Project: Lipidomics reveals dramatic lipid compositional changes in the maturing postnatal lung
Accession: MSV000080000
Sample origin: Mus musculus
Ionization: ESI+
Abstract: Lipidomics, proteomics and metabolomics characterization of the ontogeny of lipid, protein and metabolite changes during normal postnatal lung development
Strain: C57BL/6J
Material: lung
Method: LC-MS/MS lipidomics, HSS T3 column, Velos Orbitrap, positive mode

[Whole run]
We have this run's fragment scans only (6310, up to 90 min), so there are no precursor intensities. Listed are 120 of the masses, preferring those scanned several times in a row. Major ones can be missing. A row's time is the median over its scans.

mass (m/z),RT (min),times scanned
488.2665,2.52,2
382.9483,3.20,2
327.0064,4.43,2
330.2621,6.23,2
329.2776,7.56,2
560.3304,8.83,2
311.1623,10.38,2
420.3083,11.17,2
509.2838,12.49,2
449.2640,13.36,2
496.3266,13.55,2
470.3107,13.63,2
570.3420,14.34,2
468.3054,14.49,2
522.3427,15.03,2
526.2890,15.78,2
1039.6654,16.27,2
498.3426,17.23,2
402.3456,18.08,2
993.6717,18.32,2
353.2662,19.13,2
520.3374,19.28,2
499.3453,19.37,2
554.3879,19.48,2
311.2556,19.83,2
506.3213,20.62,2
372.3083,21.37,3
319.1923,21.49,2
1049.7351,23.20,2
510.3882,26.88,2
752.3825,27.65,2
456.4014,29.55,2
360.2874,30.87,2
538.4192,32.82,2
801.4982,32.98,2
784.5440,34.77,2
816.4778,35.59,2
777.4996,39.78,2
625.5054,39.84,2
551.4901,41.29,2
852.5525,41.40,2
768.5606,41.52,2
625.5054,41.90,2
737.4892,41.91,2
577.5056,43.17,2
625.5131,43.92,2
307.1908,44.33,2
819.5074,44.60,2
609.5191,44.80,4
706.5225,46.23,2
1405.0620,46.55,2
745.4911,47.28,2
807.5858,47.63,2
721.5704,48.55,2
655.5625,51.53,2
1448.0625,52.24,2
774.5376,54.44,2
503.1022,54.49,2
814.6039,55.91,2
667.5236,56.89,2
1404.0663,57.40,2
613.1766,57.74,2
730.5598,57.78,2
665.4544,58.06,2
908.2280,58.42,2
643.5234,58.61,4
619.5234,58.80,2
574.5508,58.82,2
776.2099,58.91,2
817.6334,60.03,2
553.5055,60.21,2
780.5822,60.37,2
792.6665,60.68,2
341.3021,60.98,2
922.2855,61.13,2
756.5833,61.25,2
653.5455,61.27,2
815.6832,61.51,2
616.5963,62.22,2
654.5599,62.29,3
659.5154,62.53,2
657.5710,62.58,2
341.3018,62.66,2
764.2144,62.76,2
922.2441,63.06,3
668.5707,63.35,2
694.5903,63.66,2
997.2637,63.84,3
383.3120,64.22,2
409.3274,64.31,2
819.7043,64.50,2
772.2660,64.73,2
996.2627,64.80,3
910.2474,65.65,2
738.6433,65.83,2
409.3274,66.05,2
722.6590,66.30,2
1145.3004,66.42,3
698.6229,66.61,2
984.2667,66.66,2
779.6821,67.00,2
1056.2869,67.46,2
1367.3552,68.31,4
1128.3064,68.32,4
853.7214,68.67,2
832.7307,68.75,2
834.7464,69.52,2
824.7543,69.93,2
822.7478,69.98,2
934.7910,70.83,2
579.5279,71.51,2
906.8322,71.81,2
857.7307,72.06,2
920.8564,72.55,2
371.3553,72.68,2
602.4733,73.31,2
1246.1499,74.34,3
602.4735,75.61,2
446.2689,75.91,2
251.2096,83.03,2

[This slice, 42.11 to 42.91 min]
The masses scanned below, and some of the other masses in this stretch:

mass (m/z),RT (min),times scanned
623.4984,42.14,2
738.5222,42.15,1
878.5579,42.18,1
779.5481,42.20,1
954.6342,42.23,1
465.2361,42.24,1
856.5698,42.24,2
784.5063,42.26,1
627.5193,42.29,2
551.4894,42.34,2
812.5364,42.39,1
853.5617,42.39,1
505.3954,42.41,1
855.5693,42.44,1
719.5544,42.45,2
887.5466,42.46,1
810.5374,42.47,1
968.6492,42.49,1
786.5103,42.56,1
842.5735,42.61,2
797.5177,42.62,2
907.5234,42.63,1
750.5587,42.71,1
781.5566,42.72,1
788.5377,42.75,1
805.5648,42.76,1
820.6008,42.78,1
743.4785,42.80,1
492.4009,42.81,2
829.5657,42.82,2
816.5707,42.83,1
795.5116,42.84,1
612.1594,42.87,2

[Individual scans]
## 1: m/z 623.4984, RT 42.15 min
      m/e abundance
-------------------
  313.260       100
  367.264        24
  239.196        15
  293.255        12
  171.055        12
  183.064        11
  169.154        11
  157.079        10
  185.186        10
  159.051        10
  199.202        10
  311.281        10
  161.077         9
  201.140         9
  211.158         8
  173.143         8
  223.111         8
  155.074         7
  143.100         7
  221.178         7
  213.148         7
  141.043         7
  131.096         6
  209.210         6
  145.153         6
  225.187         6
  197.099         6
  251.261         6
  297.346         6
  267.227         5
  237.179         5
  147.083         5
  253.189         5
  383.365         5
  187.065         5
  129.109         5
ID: The ion is C41H67O4+. This scan alone may not settle the call. Some main peaks are unassigned, so the spectrum may be mixed.

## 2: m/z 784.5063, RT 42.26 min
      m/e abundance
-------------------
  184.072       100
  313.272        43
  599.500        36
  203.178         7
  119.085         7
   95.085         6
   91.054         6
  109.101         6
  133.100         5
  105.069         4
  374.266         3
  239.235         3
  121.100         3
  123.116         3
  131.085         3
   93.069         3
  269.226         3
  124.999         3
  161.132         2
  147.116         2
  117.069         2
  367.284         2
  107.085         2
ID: Level 3: PS 36:4 | C42H74NO10P | [M+H]+.
Peak assignments: 91.054 C7H7+; 95.085 C7H11+; 109.101 C8H13+; 119.085 C9H11+; 133.100 C10H13+; 203.178 C15H23+; 313.272 C19H37O3+; 599.500 C39H67O4+

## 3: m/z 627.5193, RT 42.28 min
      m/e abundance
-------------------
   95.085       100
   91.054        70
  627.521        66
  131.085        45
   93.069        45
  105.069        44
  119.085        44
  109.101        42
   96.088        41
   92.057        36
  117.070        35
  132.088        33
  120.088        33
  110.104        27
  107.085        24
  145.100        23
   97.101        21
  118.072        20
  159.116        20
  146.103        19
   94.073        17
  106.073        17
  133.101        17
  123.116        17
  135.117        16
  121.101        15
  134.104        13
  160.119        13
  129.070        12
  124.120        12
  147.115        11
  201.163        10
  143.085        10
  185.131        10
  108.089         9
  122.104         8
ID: Small ions: 159.116 C12H15+, 145.100 C11H13+, 143.085 C11H11+, 133.101 C10H13+, 131.085 C10H11+, 129.070 C10H9+, 123.116 C9H15+, 121.101 C9H13+, 119.085 C9H11+, 117.070 C9H9+, 109.101 C8H13+, 107.085 C8H11+, 105.069 C8H9+, 97.101 C7H13+, 95.085 C7H11+, 93.069 C7H9+, 91.054 C7H7+. Often a marker: 91.054 (benzyl or tropylium); isomers are possible. No confident formula. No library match.

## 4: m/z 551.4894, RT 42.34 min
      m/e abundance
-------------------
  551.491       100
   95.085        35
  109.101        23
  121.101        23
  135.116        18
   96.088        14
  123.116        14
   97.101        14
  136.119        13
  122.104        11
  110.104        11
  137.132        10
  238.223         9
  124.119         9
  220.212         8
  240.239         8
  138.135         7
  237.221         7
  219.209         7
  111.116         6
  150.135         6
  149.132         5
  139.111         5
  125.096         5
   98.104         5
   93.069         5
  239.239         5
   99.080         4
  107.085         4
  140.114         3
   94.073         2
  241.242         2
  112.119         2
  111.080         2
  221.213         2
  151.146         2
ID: Small ions: 149.132 C11H17+, 137.132 C10H17+, 135.116 C10H15+, 125.096 C8H13O+, 123.116 C9H15+, 121.101 C9H13+, 111.116 C8H15+, 109.101 C8H13+, 107.085 C8H11+, 99.080 C6H11O+, 97.101 C7H13+, 95.085 C7H11+, 93.069 C7H9+. Tentative formulas, best first: C37H63N2O+ 0.10. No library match.

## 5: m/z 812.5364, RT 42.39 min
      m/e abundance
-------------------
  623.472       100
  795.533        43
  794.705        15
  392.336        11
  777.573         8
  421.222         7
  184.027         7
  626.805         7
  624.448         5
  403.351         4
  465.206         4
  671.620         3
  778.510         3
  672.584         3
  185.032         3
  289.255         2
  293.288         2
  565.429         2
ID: Tentative composition C44H79NO10P+. This scan alone may not settle the call.

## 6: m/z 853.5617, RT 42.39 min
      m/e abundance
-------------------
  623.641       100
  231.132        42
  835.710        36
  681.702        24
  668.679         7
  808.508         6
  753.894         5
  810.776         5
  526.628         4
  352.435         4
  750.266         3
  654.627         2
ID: Tentative composition C46H82N2O10P+. This ion alone may not settle the call.

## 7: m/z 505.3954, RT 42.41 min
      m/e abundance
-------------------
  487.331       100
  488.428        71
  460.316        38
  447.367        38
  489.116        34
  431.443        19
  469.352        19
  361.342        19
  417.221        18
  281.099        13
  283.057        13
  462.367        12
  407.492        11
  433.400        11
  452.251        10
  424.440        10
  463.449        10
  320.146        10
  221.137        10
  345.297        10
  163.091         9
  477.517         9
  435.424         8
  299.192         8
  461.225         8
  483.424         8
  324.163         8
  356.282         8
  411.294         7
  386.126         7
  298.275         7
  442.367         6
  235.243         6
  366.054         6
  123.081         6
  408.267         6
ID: Tentative composition C30H53N2O4+. This scan alone may not settle the call. Some main peaks are unassigned, so the spectrum may be mixed.

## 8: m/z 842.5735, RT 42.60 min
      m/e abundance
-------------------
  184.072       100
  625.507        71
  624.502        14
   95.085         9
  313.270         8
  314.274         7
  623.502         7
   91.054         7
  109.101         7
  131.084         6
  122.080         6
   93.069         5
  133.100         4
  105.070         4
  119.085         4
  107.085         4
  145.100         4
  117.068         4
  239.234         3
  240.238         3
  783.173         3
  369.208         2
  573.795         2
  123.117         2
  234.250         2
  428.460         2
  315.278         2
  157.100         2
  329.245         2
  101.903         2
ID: Small ions: 131.084 C10H11+, 122.080 C4H12NO3+, 109.101 C8H13+, 95.085 C7H11+, 91.054 C7H7+. No confident formula. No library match.

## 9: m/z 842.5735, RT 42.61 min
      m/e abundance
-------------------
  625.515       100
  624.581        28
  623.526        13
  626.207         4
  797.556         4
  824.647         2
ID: Tentative composition C46H83NO10P+. What was isolated is the M+2 isotope of that ion. Estimated probability 0.51.

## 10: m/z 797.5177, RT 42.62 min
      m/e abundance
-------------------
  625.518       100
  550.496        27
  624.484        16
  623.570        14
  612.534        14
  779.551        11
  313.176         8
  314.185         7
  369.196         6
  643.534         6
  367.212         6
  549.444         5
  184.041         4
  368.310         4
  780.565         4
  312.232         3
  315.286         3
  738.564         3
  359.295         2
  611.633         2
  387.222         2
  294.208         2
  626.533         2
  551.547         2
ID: Tentative composition C44H76O10P+.

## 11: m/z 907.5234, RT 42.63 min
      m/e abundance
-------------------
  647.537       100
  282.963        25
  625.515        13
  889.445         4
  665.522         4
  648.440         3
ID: Ion C47H81NaO13P+, likely [M+Na]+ of C47H81O13P; structure open. Estimated probability 0.89. Likely class: Glycerophospholipids. This scan alone may not settle the call.
Peak assignments: 647.537 C44H71O3+

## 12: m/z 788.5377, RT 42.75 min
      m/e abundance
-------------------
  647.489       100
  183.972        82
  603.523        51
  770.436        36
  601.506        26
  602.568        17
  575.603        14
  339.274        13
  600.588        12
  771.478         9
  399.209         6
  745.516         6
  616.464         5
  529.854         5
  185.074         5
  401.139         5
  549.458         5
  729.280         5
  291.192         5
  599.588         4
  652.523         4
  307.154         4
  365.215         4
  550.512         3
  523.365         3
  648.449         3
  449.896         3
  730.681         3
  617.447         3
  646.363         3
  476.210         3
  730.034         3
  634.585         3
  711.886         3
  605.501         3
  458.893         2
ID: Tentative composition C42H79NO10P+.

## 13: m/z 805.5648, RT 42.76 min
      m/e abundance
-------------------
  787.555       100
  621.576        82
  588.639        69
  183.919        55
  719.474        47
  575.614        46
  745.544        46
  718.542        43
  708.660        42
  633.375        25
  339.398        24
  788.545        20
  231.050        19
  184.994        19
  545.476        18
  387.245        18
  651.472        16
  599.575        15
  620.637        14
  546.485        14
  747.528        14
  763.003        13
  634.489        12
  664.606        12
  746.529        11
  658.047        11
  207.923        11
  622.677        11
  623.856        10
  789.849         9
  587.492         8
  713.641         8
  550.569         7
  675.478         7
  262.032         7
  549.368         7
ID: Tentative composition C42H82N2O10P+. This ion alone may not settle the call. Estimated probability 0.84.
Peak assignments: 231.050 C12H9NO4+•; 262.032 C5H13NO9P+; 339.398 C24H51+; 546.485 C35H64NO3+; 599.575 C41H75O2+; 621.576 C40H77O4+; 633.375 C32H58O10P+; 745.544 C40H78N2O8P+ loss of C2H4O2; 746.529 C40H77NO9P+ loss of C2H5NO; 787.555 C42H80N2O9P+ loss of H2O

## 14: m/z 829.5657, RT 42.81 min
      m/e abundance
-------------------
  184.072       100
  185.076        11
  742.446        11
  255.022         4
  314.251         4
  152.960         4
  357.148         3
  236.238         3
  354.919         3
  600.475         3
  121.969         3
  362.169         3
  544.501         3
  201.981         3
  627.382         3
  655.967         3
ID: Tentatively the lipid PC 36:5;O2 (C44H78NO10P, [M+NH4]+). Estimated probability 0.50.
Peak assignments: 184.072 C5H15NO4P+

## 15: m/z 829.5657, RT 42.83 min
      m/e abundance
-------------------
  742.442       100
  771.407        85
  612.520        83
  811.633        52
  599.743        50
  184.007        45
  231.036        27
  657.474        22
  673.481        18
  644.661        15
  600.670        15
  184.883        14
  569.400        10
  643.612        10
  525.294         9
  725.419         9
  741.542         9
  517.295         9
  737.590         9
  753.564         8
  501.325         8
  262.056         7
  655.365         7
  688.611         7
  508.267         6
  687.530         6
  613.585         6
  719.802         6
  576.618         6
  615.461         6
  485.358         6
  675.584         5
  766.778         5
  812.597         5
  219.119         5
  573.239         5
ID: Tentative composition C44H82N2O10P+. This scan alone may not settle the call. Some main peaks are unassigned, so the spectrum may be mixed.

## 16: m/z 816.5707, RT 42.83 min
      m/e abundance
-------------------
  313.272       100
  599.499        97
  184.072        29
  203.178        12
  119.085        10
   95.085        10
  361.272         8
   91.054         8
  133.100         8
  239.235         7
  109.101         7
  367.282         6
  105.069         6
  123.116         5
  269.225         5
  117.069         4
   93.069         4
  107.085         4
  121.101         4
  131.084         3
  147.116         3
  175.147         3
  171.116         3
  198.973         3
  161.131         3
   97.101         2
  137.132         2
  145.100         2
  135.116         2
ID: Tentative composition C44H83NO10P+. This scan alone may not settle the call. Estimated probability 0.67.
Peak assignments: 91.054 C7H7+; 95.085 C7H11+; 105.069 C8H9+; 109.101 C8H13+; 117.069 C9H9+; 119.085 C9H11+; 123.116 C9H15+; 133.100 C10H13+; 184.072 C5H15NO4P+; 203.178 C15H23+; 239.235 C16H31O+; 269.225 C20H29+; 313.272 C19H37O3+; 361.272 C23H37O3+; 367.282 C22H39O4+; 599.499 C39H67O4+

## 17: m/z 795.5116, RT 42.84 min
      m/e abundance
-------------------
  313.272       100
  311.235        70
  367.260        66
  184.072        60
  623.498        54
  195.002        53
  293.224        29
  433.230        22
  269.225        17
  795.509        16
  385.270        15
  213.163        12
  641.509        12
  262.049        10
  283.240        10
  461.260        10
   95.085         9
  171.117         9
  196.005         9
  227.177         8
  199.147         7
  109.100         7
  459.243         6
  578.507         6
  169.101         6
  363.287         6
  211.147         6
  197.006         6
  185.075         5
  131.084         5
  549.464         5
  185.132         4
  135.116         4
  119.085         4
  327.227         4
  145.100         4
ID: Small ions: 169.101 C13H13+, 109.100 C8H13+, 95.085 C7H11+. No confident formula. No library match.

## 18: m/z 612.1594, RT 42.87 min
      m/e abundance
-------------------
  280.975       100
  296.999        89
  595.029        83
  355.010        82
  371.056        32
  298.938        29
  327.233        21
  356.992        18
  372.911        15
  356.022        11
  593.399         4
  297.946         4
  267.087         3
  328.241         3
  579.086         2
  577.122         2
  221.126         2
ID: Likely siloxane background ion. This scan alone may not settle the call. Estimated probability 0.93.

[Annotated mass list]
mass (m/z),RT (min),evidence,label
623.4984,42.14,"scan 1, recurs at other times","probably C41H67O4+ (the spectrum may be mixed) (perhaps background, or a peak's tail)"
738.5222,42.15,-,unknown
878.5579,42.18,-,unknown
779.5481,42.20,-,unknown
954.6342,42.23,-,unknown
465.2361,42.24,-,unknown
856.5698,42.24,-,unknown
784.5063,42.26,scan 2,"PS 36:4, C42H74NO10P [M+H]+"
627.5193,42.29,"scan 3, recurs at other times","unknown (perhaps background, or a peak's tail)"
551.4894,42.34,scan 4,unknown
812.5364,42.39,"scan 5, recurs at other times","tentatively C44H79NO10P+ (perhaps background, or a peak's tail)"
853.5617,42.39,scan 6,tentatively C46H82N2O10P+
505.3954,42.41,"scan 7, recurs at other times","tentatively C30H53N2O4+ (the spectrum may be mixed) (perhaps background, or a peak's tail)"
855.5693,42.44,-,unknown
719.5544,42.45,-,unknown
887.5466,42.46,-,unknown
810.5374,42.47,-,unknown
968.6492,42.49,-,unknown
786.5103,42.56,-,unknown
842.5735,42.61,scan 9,perhaps an isotope peak of C46H83NO10P+
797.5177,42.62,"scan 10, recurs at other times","perhaps an isotope peak of C44H76O10P+ (perhaps background, or a peak's tail)"
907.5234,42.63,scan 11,probably C47H81O13P [M+Na]+
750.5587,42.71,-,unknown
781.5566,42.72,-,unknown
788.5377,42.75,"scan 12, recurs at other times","tentatively C42H79NO10P+ (perhaps background, or a peak's tail)"
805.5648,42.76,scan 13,tentatively C42H82N2O10P+
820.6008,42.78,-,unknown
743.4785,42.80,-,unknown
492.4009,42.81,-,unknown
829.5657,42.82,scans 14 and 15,"tentatively PC 36:5;O2, C44H78NO10P [M+NH4]+"
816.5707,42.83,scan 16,tentatively C44H83NO10P+
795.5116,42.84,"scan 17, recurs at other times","unknown (perhaps background, or a peak's tail)"
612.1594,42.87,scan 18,probably a siloxane background ion